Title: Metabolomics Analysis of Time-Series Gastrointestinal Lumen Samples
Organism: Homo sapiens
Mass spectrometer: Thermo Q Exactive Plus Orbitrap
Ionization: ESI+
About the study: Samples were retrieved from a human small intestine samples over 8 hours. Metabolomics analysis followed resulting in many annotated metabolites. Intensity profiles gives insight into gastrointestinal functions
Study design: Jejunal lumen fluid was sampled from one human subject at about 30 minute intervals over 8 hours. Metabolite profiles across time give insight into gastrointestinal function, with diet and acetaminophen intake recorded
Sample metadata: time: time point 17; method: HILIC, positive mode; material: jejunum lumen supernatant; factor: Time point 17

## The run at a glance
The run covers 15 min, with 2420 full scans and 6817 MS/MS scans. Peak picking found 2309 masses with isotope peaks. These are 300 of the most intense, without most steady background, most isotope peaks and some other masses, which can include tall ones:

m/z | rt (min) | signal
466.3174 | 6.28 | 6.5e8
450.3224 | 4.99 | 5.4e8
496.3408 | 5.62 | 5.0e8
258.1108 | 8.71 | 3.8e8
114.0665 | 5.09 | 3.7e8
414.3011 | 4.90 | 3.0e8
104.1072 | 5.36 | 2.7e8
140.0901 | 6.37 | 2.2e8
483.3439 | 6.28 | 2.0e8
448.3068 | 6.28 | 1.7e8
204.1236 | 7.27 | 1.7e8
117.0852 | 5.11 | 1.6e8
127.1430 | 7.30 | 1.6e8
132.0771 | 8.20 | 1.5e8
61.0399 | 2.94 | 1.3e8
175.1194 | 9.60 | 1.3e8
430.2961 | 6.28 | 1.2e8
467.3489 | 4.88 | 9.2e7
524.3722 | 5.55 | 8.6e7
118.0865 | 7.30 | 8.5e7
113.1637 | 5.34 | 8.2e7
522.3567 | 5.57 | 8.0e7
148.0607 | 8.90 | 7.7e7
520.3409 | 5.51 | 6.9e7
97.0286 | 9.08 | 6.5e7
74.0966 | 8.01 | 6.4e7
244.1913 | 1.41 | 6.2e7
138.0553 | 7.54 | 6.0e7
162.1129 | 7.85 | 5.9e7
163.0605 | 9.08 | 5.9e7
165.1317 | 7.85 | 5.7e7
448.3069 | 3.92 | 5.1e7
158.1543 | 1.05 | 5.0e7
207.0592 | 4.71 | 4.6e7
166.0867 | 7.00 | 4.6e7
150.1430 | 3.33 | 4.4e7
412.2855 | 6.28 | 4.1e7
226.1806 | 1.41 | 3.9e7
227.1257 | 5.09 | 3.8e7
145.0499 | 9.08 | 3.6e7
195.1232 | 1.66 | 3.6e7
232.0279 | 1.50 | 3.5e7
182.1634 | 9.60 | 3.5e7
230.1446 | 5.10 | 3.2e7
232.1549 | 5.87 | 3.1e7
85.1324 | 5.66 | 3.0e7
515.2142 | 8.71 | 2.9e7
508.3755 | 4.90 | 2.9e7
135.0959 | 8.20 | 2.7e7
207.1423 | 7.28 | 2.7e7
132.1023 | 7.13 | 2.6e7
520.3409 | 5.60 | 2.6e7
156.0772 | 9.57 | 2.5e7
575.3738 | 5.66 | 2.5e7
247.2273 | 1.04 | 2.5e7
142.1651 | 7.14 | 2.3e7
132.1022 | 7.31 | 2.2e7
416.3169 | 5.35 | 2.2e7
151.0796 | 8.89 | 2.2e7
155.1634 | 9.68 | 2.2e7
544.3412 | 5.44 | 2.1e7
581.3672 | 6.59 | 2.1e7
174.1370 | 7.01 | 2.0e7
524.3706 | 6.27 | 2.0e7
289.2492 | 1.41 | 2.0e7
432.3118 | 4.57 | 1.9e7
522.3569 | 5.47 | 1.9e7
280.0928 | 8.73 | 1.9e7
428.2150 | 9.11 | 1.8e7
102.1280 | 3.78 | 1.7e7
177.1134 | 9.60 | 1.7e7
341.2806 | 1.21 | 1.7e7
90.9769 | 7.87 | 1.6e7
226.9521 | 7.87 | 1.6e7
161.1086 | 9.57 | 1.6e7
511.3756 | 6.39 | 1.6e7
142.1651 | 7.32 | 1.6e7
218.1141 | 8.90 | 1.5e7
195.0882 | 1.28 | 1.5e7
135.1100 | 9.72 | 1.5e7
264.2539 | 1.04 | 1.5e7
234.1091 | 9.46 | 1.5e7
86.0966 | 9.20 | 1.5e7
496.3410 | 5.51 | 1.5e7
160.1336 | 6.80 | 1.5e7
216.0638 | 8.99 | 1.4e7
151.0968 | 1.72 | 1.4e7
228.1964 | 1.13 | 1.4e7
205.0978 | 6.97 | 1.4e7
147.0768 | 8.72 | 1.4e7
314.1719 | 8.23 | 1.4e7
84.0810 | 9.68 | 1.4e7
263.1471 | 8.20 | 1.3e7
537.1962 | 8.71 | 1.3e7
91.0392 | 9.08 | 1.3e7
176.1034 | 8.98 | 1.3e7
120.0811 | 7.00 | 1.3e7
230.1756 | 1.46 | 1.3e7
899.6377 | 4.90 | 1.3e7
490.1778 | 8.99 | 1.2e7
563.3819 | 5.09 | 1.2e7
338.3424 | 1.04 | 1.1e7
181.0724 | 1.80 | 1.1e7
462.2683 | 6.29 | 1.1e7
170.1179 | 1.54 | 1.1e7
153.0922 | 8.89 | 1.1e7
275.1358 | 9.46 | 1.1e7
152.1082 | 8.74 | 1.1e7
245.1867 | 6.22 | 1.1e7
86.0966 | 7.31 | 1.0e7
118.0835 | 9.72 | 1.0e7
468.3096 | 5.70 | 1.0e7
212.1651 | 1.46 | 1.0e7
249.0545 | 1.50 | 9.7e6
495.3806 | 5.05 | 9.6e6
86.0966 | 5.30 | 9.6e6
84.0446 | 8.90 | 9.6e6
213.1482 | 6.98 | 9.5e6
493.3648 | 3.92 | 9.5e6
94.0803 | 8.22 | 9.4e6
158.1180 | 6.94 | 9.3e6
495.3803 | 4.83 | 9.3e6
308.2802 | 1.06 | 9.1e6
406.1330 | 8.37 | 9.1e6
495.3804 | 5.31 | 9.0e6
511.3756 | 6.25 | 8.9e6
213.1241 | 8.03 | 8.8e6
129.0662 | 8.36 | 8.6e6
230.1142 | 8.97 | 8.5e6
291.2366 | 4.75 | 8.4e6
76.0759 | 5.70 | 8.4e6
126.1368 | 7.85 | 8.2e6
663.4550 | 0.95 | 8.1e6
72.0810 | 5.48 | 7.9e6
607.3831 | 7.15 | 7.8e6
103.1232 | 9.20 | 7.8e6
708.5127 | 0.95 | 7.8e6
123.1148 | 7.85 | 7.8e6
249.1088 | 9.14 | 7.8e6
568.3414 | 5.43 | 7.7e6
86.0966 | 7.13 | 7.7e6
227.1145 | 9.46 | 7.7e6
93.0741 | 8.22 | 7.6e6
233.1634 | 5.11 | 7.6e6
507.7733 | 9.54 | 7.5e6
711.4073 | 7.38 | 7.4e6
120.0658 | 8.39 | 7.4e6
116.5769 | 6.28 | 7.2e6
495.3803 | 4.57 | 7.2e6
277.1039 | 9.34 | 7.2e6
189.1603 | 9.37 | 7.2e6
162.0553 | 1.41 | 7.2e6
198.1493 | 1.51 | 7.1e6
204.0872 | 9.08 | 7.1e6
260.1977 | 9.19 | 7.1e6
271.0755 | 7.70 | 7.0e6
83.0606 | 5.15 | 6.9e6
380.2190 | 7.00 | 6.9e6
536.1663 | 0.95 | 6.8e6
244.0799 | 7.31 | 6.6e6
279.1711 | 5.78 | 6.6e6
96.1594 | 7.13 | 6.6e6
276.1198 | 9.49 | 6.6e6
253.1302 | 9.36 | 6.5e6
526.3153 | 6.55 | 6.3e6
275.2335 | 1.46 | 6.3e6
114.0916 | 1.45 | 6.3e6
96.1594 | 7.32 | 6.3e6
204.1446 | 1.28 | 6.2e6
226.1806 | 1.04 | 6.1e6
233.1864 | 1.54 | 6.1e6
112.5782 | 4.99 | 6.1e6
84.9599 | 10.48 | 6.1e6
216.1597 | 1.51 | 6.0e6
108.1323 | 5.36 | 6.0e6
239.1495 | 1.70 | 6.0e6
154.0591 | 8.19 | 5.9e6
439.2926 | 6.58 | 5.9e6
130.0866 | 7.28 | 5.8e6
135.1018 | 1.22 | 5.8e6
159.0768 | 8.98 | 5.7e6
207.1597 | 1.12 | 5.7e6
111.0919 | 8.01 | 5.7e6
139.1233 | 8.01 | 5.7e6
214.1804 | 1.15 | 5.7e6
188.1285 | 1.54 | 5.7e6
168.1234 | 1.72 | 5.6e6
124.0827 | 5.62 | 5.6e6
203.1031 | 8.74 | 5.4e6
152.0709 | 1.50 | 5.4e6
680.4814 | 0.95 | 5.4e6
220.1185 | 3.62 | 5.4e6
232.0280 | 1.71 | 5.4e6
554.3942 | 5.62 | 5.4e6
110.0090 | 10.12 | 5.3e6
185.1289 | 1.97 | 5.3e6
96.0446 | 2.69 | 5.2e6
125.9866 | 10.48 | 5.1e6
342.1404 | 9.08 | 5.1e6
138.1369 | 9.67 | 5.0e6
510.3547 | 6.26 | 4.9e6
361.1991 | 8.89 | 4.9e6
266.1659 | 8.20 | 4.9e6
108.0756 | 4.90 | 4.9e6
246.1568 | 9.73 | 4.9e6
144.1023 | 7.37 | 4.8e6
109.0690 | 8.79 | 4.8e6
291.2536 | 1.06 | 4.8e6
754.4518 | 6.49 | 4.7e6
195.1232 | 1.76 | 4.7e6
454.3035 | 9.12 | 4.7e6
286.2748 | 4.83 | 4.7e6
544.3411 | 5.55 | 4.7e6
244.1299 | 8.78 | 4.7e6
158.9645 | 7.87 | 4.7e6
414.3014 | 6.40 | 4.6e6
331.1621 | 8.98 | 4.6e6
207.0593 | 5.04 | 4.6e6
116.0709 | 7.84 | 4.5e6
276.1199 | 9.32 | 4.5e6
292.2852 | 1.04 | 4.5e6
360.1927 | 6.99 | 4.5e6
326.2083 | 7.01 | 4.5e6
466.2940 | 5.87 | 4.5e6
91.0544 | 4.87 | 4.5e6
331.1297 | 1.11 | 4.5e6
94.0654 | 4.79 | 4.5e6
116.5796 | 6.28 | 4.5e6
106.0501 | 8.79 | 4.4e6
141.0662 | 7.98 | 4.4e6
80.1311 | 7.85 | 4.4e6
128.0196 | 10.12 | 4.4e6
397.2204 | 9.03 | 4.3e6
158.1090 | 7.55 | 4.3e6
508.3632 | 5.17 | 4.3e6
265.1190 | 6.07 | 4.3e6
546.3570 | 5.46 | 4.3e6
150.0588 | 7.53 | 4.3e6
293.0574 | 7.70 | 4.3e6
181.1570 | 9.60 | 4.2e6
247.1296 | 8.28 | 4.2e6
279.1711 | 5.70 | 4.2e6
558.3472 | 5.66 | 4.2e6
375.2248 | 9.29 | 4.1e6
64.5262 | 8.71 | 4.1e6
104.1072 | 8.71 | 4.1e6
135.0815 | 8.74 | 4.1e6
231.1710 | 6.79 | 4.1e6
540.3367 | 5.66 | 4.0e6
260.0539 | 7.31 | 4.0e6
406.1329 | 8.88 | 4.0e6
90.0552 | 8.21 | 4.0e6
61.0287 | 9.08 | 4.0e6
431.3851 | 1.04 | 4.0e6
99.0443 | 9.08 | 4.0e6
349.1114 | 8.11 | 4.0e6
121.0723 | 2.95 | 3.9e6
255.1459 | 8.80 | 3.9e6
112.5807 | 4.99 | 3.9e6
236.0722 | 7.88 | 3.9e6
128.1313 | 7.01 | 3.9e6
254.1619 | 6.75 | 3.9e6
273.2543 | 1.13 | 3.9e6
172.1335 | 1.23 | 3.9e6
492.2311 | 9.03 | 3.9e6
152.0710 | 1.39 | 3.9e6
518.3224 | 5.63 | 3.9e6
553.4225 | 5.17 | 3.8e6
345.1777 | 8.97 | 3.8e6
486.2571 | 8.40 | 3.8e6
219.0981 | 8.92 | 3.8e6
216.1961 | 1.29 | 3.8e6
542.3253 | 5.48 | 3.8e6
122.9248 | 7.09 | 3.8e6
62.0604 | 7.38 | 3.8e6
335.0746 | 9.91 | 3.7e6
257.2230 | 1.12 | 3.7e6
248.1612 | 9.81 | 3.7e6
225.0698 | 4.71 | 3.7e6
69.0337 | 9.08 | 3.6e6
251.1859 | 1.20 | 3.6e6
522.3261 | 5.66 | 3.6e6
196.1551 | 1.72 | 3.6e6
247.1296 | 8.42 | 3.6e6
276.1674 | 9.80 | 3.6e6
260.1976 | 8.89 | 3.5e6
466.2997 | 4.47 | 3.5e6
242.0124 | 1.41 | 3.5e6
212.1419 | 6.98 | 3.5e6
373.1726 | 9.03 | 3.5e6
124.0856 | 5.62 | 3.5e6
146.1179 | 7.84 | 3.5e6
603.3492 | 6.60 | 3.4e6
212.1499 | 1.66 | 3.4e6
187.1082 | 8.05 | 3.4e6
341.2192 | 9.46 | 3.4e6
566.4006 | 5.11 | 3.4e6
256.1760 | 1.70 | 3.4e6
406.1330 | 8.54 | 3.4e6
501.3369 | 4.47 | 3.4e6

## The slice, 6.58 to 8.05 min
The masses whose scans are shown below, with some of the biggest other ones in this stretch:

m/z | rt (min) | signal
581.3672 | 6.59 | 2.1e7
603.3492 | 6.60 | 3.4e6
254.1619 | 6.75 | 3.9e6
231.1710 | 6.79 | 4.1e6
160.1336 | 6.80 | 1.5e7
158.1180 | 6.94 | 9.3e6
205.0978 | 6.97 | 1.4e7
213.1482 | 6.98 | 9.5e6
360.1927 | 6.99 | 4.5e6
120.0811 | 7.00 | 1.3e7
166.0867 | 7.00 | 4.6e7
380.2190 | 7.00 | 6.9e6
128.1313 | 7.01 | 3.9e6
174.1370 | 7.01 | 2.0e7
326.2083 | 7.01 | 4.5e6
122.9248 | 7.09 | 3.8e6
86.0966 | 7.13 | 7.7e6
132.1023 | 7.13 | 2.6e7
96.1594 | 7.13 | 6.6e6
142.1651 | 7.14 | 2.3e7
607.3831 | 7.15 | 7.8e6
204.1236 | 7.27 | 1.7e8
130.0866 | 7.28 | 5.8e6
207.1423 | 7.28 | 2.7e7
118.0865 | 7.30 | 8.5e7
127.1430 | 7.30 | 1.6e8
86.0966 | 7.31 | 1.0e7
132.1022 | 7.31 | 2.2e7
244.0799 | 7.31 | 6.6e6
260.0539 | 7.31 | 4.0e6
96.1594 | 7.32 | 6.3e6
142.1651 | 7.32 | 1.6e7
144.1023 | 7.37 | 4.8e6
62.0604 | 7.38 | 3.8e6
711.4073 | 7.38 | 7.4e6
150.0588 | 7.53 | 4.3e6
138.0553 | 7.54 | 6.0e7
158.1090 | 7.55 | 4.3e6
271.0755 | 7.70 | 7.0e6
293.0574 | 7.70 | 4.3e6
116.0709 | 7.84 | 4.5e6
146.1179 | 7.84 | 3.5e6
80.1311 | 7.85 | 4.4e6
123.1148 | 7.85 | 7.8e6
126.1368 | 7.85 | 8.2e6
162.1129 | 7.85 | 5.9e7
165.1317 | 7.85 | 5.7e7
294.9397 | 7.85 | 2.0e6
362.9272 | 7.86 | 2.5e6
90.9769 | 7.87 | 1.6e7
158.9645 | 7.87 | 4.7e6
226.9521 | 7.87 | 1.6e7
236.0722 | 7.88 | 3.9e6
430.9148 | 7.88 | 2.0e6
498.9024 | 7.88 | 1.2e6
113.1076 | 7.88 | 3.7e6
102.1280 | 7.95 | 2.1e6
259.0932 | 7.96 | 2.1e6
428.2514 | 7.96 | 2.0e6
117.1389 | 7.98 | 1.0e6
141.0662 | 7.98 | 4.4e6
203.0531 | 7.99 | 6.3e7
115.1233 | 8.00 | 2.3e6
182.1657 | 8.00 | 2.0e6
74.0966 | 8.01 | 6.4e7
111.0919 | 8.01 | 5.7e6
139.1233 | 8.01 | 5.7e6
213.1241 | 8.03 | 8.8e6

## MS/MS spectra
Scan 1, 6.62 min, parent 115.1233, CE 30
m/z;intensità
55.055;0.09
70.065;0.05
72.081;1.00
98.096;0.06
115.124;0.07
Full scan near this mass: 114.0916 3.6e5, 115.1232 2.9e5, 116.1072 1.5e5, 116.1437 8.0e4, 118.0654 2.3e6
Ion C6H15N2+, likely [M+H]+ of C6H14N2; structure open. Estimated probability 0.74.
Peak formulas, by exact mass: 55.055 C4H7+ loss of C2H8N2; 70.065 C4H8N+ loss of C2H7N; 72.081 C4H10N+ loss of C2H5N; 98.096 C6H12N+ loss of NH3; 115.124 C6H15N2+ precursor
Ranked candidates for C6H14N2 [M+H]+: 2,4,5-trimethylimidazolidine, CC1NC(C)C(C)N1: 0.04; 2-methyl-1,3-diazepane, CC1NCCCCN1: 0.04; N'-ethenylbutane-1,4-diamine, C=CNCCCCN: 0.04; 2-(aziridin-1-yl)-2-methylpropan-1-amine, CC(C)(CN)N1CC1: 0.03; other: 0.85

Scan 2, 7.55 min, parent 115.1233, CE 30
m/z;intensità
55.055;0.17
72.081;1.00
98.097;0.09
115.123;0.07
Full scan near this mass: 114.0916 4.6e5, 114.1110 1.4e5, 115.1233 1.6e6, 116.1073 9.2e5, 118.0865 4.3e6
Ion C6H15N2+, likely [M+H]+ of C6H14N2; structure open. Estimated probability 0.74.
Peak formulas, by exact mass: 55.055 C4H7+ loss of C2H8N2; 72.081 C4H10N+ loss of C2H5N; 98.097 C6H12N+ loss of NH3; 115.123 C6H15N2+ precursor
Ranked candidates for C6H14N2 [M+H]+: 2,4,5-trimethylimidazolidine, CC1NC(C)C(C)N1: 0.04; 2-methyl-1,3-diazepane, CC1NCCCCN1: 0.04; N'-ethenylbutane-1,4-diamine, C=CNCCCCN: 0.04; 2-(aziridin-1-yl)-2-methylpropan-1-amine, CC(C)(CN)N1CC1: 0.03; other: 0.85

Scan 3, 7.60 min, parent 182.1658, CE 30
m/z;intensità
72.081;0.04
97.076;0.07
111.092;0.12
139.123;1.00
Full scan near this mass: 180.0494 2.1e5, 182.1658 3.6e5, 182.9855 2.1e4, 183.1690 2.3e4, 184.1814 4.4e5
Ion C10H20N3+, likely [M+H]+ of C10H19N3; structure open. Estimated probability 0.82.
Peak formulas, by exact mass: 72.081 C4H10N+; 97.076 C5H9N2+ loss of C5H11N; 111.092 C6H11N2+ loss of C4H9N; 139.123 C8H15N2+ loss of C2H5N

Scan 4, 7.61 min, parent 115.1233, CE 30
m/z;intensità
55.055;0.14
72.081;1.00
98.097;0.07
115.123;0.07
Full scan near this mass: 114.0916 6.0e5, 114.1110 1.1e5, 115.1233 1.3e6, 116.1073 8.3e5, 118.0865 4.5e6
Ion C6H15N2+, likely [M+H]+ of C6H14N2; structure open. Estimated probability 0.74.
Peak formulas, by exact mass: 55.055 C4H7+ loss of C2H8N2; 72.081 C4H10N+ loss of C2H5N; 98.097 C6H12N+ loss of NH3; 115.123 C6H15N2+ precursor
Ranked candidates for C6H14N2 [M+H]+: 2,4,5-trimethylimidazolidine, CC1NC(C)C(C)N1: 0.04; 2-methyl-1,3-diazepane, CC1NCCCCN1: 0.04; N'-ethenylbutane-1,4-diamine, C=CNCCCCN: 0.04; 2-(aziridin-1-yl)-2-methylpropan-1-amine, CC(C)(CN)N1CC1: 0.03; other: 0.85

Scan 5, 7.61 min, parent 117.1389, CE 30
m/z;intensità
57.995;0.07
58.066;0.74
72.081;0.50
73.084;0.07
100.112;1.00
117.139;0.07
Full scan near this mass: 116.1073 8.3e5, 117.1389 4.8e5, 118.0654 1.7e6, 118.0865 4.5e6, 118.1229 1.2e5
Ion C6H17N2+, likely [M+H]+ of C6H16N2; structure open. Estimated probability 0.98. Likely class: Organonitrogen compounds.
Peak formulas, by exact mass: 58.066 C3H8N+ loss of C3H9N; 72.081 C4H10N+ loss of C2H7N; 100.112 C6H14N+ loss of NH3; 117.139 C6H17N2+ precursor

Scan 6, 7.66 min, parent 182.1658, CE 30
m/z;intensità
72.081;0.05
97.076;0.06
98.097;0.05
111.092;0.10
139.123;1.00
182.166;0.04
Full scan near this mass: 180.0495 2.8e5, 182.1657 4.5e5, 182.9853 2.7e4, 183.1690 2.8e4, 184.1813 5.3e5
Ion C10H20N3+, likely [M+H]+ of C10H19N3; structure open. Estimated probability 0.82.
Peak formulas, by exact mass: 72.081 C4H10N+; 97.076 C5H9N2+ loss of C5H11N; 98.097 C6H12N+ loss of C4H8N2; 111.092 C6H11N2+ loss of C4H9N; 139.123 C8H15N2+ loss of C2H5N; 182.166 C10H20N3+ precursor

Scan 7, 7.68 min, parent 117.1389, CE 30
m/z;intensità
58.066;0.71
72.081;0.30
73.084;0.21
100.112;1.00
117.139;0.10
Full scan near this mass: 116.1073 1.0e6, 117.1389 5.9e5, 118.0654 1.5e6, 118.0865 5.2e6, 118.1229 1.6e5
Ion C6H17N2+, likely [M+H]+ of C6H16N2; structure open. Estimated probability 0.98.
Peak formulas, by exact mass: 58.066 C3H8N+ loss of C3H9N; 72.081 C4H10N+ loss of C2H7N; 100.112 C6H14N+ loss of NH3; 117.139 C6H17N2+ precursor

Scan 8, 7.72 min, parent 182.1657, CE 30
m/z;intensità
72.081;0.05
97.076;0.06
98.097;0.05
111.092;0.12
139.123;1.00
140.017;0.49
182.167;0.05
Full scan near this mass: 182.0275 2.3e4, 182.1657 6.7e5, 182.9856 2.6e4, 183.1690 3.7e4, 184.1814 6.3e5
Ion C10H20N3+, likely [M+H]+ of C10H19N3; structure open. Estimated probability 0.75.
Peak formulas, by exact mass: 72.081 C4H10N+; 97.076 C5H9N2+ loss of C5H11N; 98.097 C6H12N+ loss of C4H8N2; 111.092 C6H11N2+ loss of C4H9N; 139.123 C8H15N2+ loss of C2H5N; 182.167 C10H20N3+ precursor

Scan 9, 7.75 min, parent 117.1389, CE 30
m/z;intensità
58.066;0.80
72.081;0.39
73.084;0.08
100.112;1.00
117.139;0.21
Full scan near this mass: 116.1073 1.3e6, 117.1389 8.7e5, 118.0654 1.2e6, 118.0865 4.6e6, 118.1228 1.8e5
Ion C6H17N2+, likely [M+H]+ of C6H16N2; structure open. Estimated probability 0.98.
Peak formulas, by exact mass: 58.066 C3H8N+ loss of C3H9N; 72.081 C4H10N+ loss of C2H7N; 100.112 C6H14N+ loss of NH3; 117.139 C6H17N2+ precursor

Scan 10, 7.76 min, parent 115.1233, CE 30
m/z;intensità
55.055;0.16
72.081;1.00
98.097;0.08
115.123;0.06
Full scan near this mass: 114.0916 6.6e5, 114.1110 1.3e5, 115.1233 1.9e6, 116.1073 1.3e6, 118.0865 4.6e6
Ion C6H15N2+, likely [M+H]+ of C6H14N2; structure open. Estimated probability 0.74.
Peak formulas, by exact mass: 55.055 C4H7+ loss of C2H8N2; 72.081 C4H10N+ loss of C2H5N; 98.097 C6H12N+ loss of NH3; 115.123 C6H15N2+ precursor
Ranked candidates for C6H14N2 [M+H]+: 2,4,5-trimethylimidazolidine, CC1NC(C)C(C)N1: 0.04; 2-methyl-1,3-diazepane, CC1NCCCCN1: 0.04; N'-ethenylbutane-1,4-diamine, C=CNCCCCN: 0.04; 2-(aziridin-1-yl)-2-methylpropan-1-amine, CC(C)(CN)N1CC1: 0.03; other: 0.85

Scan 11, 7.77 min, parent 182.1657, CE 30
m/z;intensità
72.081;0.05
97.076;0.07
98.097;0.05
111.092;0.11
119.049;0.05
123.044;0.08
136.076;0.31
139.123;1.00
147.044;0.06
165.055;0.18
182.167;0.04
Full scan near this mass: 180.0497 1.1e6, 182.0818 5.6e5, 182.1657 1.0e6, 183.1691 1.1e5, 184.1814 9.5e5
Ion C10H20N3+, likely [M+H]+ of C10H19N3; structure open. Estimated probability 0.78.
Peak formulas, by exact mass: 72.081 C4H10N+; 97.076 C5H9N2+ loss of C5H11N; 98.097 C6H12N+ loss of C4H8N2; 111.092 C6H11N2+ loss of C4H9N; 139.123 C8H15N2+ loss of C2H5N; 182.167 C10H20N3+ precursor

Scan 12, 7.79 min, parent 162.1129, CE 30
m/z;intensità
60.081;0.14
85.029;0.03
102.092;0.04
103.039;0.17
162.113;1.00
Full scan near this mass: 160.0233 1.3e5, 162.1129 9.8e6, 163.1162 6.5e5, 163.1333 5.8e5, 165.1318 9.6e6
The ion is C7H16NO3+. Estimated probability 1.00.
Peak formulas, by exact mass: 60.081 C3H10N+; 85.029 C4H5O2+; 102.092 C5H12NO+ loss of C2H4O2; 103.039 C4H7O3+ loss of C3H9N; 162.113 C7H16NO3+ precursor

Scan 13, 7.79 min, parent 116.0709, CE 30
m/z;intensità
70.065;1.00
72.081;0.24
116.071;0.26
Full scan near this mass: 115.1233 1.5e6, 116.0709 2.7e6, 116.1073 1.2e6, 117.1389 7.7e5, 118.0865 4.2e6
Ion C5H10NO2+, likely [M+H]+ of C5H9NO2; structure open. Estimated probability 0.77.
Peak formulas, by exact mass: 70.065 C4H8N+ loss of CH2O2; 72.081 C4H10N+ loss of CO2; 116.071 C5H10NO2+ precursor
Ranked candidates for C5H9NO2 [M+H]+: Proline, O=C(O)C1CCCN1: 0.27; other: 0.73

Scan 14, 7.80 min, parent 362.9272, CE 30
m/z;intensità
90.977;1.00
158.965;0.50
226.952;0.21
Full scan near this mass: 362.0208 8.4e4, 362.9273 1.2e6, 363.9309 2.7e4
Reads as salt cluster ion. Estimated probability 0.80.

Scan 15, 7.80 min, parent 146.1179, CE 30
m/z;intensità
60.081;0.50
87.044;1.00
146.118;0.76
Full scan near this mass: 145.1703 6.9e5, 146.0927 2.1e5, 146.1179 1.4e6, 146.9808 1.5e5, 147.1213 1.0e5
The ion is C7H16NO2+. Estimated probability 1.00.
Peak formulas, by exact mass: 60.081 C3H10N+ loss of C4H6O2; 87.044 C4H7O2+ loss of C3H9N; 146.118 C7H16NO2+ precursor

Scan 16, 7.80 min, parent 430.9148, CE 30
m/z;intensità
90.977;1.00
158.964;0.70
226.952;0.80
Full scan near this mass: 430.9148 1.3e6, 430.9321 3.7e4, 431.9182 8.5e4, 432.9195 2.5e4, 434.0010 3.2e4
Reads as salt cluster ion. Estimated probability 0.84.

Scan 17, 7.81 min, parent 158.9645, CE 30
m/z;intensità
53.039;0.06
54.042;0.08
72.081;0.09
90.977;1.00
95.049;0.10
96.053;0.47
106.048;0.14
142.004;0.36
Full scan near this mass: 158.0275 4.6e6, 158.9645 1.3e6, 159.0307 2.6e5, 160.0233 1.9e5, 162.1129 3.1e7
Formula: undetermined. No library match.

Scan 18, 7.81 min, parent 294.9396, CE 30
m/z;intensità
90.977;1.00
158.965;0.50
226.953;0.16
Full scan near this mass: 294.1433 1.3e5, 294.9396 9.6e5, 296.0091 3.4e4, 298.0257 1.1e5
Reads as salt cluster ion. Estimated probability 0.80.

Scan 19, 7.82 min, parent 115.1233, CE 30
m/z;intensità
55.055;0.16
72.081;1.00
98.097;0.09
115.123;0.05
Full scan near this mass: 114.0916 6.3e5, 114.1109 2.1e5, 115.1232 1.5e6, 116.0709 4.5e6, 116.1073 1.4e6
Ion C6H15N2+, likely [M+H]+ of C6H14N2; structure open. Estimated probability 0.74.
Peak formulas, by exact mass: 55.055 C4H7+ loss of C2H8N2; 72.081 C4H10N+ loss of C2H5N; 98.097 C6H12N+ loss of NH3; 115.123 C6H15N2+ precursor
Ranked candidates for C6H14N2 [M+H]+: 2,4,5-trimethylimidazolidine, CC1NC(C)C(C)N1: 0.04; 2-methyl-1,3-diazepane, CC1NCCCCN1: 0.04; N'-ethenylbutane-1,4-diamine, C=CNCCCCN: 0.04; 2-(aziridin-1-yl)-2-methylpropan-1-amine, CC(C)(CN)N1CC1: 0.03; other: 0.85

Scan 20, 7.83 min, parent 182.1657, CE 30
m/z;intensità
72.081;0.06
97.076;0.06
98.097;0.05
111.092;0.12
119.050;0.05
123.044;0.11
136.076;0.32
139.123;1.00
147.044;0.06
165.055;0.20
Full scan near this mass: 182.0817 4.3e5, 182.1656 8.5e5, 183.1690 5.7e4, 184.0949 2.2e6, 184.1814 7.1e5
Ion C10H20N3+, likely [M+H]+ of C10H19N3; structure open. Estimated probability 0.78.
Peak formulas, by exact mass: 72.081 C4H10N+; 97.076 C5H9N2+ loss of C5H11N; 98.097 C6H12N+ loss of C4H8N2; 111.092 C6H11N2+ loss of C4H9N; 139.123 C8H15N2+ loss of C2H5N

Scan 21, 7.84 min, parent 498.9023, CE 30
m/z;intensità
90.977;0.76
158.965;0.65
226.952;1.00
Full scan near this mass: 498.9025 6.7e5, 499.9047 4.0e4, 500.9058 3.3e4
Reads as salt cluster ion. Estimated probability 0.96.

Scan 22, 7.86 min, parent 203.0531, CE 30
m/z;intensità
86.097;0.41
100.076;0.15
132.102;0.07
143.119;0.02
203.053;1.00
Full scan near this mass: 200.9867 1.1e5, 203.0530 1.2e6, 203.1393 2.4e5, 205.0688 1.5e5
Formula: undetermined. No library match.

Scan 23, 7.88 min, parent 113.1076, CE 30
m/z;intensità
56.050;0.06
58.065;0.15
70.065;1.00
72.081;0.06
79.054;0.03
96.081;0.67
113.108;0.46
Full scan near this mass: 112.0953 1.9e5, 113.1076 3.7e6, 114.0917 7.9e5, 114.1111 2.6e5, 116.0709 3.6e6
The ion is C6H13N2+. Estimated probability 1.00.
Peak formulas, by exact mass: 56.050 C3H6N+ loss of C3H7N; 58.065 C3H8N+ loss of C3H5N; 70.065 C4H8N+ loss of C2H5N; 72.081 C4H10N+ loss of C2H3N; 96.081 C6H10N+ loss of NH3; 113.108 C6H13N2+ precursor

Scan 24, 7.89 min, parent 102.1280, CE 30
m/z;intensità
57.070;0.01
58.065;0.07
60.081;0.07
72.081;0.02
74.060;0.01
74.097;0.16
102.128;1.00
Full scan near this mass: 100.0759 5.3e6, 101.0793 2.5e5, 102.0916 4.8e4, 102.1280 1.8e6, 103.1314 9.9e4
Ion C6H16N+, likely [M+H]+ of C6H15N; structure open. Estimated probability 0.97.
Peak formulas, by exact mass: 57.070 C4H9+ loss of C2H7N; 58.065 C3H8N+ loss of C3H8; 60.081 C3H10N+ loss of C3H6; 72.081 C4H10N+ loss of C2H6; 74.097 C4H12N+ loss of C2H4; 102.128 C6H16N+ precursor
Ranked candidates for C6H15N [M+H]+: Dipropylamine, CCCNCCC: 0.39; Triethylamine, CCN(CC)CC: 0.07; other: 0.54

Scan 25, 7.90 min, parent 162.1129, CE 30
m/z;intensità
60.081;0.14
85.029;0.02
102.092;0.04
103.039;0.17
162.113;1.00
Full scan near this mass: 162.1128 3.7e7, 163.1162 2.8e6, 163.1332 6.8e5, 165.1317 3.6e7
The ion is C7H16NO3+. Estimated probability 1.00.
Peak formulas, by exact mass: 60.081 C3H10N+; 85.029 C4H5O2+; 102.092 C5H12NO+ loss of C2H4O2; 103.039 C4H7O3+ loss of C3H9N; 162.113 C7H16NO3+ precursor

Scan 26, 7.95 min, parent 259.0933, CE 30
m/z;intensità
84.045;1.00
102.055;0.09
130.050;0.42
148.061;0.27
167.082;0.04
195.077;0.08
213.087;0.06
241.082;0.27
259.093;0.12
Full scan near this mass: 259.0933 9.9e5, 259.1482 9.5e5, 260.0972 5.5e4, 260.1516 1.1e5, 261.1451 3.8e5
The ion is C10H15N2O6+. Estimated probability 1.00.
Peak formulas, by exact mass: 84.045 C4H6NO+; 102.055 C4H8NO2+; 130.050 C5H8NO3+; 148.061 C5H10NO4+; 195.077 C9H11N2O3+ loss of CH2O2 + H2O; 213.087 C9H13N2O4+ loss of CH2O2; 241.082 C10H13N2O5+ loss of H2O; 259.093 C10H15N2O6+ precursor

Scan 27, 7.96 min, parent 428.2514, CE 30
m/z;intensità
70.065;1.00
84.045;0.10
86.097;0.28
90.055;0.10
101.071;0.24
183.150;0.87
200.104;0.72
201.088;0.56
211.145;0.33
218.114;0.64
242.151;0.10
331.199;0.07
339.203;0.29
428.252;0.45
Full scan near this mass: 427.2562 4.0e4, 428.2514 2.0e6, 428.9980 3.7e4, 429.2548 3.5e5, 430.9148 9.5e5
Tentatively CCC(C)C(NC(=O)C1CCCN1)C(=O)NC(CCC(N)=O)C(=O)NC(C)C(=O)O or a related isomer (C19H33N5O6, [M+H]+). Estimated probability 0.53.
Peak formulas, by exact mass: 70.065 C4H8N+; 84.045 C4H6NO+; 86.097 C5H12N+; 90.055 C3H8NO2+; 101.071 C4H9N2O+; 183.150 C10H19N2O+; 200.104 C8H14N3O3+; 201.088 C8H13N2O4+; 211.145 C11H19N2O2+; 218.114 C8H16N3O4+; 242.151 C11H20N3O3+; 331.199 C14H27N4O5+ loss of C5H7NO; 339.203 C16H27N4O4+ loss of C3H7NO2; 428.252 C19H34N5O6+ precursor
Ranked candidates for C19H33N5O6 [M+H]+: CCC(C)C(NC(=O)C1CCCN1)C(=O)NC(CCC(N)=O)C(=O)NC(C)C(=O)O: 0.24; CC(C)CC(NC(=O)C1CCCN1)C(=O)NC(CCC(N)=O)C(=O)NC(C)C(=O)O: 0.13; other: 0.63

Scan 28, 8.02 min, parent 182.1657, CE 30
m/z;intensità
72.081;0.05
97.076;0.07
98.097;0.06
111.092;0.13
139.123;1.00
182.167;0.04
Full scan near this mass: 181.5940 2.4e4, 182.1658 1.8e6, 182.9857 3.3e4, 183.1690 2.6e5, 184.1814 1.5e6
Ion C10H20N3+, likely [M+H]+ of C10H19N3; structure open. Estimated probability 0.82.
Peak formulas, by exact mass: 72.081 C4H10N+; 97.076 C5H9N2+ loss of C5H11N; 98.097 C6H12N+ loss of C4H8N2; 111.092 C6H11N2+ loss of C4H9N; 139.123 C8H15N2+ loss of C2H5N; 182.167 C10H20N3+ precursor

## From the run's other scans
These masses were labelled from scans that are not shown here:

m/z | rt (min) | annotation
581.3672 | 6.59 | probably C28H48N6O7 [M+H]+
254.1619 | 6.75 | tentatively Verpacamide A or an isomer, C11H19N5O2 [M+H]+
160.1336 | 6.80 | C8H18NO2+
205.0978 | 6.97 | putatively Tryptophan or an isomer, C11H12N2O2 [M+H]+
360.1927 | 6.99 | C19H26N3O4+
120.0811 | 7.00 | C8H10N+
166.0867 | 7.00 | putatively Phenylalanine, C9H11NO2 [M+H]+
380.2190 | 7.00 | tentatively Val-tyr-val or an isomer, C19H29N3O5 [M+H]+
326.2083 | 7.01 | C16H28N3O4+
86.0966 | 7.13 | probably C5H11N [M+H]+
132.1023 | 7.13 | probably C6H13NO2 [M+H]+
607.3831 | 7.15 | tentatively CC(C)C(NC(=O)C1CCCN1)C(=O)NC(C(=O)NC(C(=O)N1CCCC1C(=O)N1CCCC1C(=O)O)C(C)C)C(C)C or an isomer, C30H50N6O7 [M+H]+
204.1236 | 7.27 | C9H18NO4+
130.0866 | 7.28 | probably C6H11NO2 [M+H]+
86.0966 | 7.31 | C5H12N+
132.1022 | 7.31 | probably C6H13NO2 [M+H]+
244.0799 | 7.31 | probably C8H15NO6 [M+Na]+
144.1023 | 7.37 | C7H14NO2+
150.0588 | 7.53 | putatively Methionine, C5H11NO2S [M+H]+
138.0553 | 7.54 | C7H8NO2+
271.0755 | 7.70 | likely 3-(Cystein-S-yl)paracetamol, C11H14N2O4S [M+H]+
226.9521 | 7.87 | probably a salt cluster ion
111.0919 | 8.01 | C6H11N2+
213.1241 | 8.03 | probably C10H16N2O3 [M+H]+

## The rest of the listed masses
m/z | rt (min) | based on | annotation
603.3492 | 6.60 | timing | probably [M+Na]+ of the molecule that gives 581.3672 (C28H48N6O7)
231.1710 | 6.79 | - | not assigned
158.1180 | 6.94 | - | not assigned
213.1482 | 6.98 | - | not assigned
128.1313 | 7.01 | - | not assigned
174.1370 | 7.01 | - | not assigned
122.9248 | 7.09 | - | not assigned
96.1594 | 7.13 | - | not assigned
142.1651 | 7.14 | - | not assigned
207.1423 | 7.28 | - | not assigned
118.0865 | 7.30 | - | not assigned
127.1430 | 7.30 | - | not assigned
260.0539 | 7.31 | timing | probably [M+K]+ of the molecule that gives 244.0799 (C8H15NO6)
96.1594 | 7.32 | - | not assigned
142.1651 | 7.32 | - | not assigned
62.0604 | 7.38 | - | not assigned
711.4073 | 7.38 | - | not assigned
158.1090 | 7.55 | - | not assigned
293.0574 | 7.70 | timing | probably [M+Na]+ of the molecule that gives 271.0755 (likely 3-(Cystein-S-yl)paracetamol)
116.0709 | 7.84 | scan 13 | probably C5H9NO2 [M+H]+
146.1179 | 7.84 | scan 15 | C7H16NO2+
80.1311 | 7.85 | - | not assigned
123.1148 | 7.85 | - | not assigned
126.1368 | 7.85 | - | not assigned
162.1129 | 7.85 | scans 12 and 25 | C7H16NO3+
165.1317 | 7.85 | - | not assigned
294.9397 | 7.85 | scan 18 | probably a salt cluster ion
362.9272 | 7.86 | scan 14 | probably a salt cluster ion
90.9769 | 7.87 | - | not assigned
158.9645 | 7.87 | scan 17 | not assigned
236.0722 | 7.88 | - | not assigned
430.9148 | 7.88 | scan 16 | probably a salt cluster ion
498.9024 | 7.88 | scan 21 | probably a salt cluster ion
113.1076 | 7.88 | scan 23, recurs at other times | C6H13N2+ (perhaps background, or a peak's tail)
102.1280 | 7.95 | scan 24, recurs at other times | probably C6H15N [M+H]+ (perhaps background, or a peak's tail)
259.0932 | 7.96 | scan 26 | C10H15N2O6+
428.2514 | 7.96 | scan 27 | tentatively CCC(C)C(NC(=O)C1CCCN1)C(=O)NC(CCC(N)=O)C(=O)NC(C)C(=O)O or an isomer, C19H33N5O6 [M+H]+
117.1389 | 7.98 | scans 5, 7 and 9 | probably C6H16N2 [M+H]+
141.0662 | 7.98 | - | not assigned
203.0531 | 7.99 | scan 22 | not assigned
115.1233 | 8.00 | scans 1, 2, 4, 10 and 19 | probably C6H14N2 [M+H]+
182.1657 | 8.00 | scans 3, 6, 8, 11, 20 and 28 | probably C10H19N3 [M+H]+
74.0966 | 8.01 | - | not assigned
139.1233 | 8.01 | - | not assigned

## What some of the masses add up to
- At 6.59 min, 2 masses probably come from one molecule, C28H48N6O7: 581.3672 [M+H]+ and 603.3492 [M+Na]+.
- At 7.31 min, 2 masses probably come from one molecule, C8H15NO6: 244.0799 [M+Na]+ and 260.0539 [M+K]+.
- At 7.70 min, 2 masses probably come from one molecule, likely 3-(Cystein-S-yl)paracetamol (C11H14N2O4S): 271.0755 [M+H]+ and 293.0574 [M+Na]+.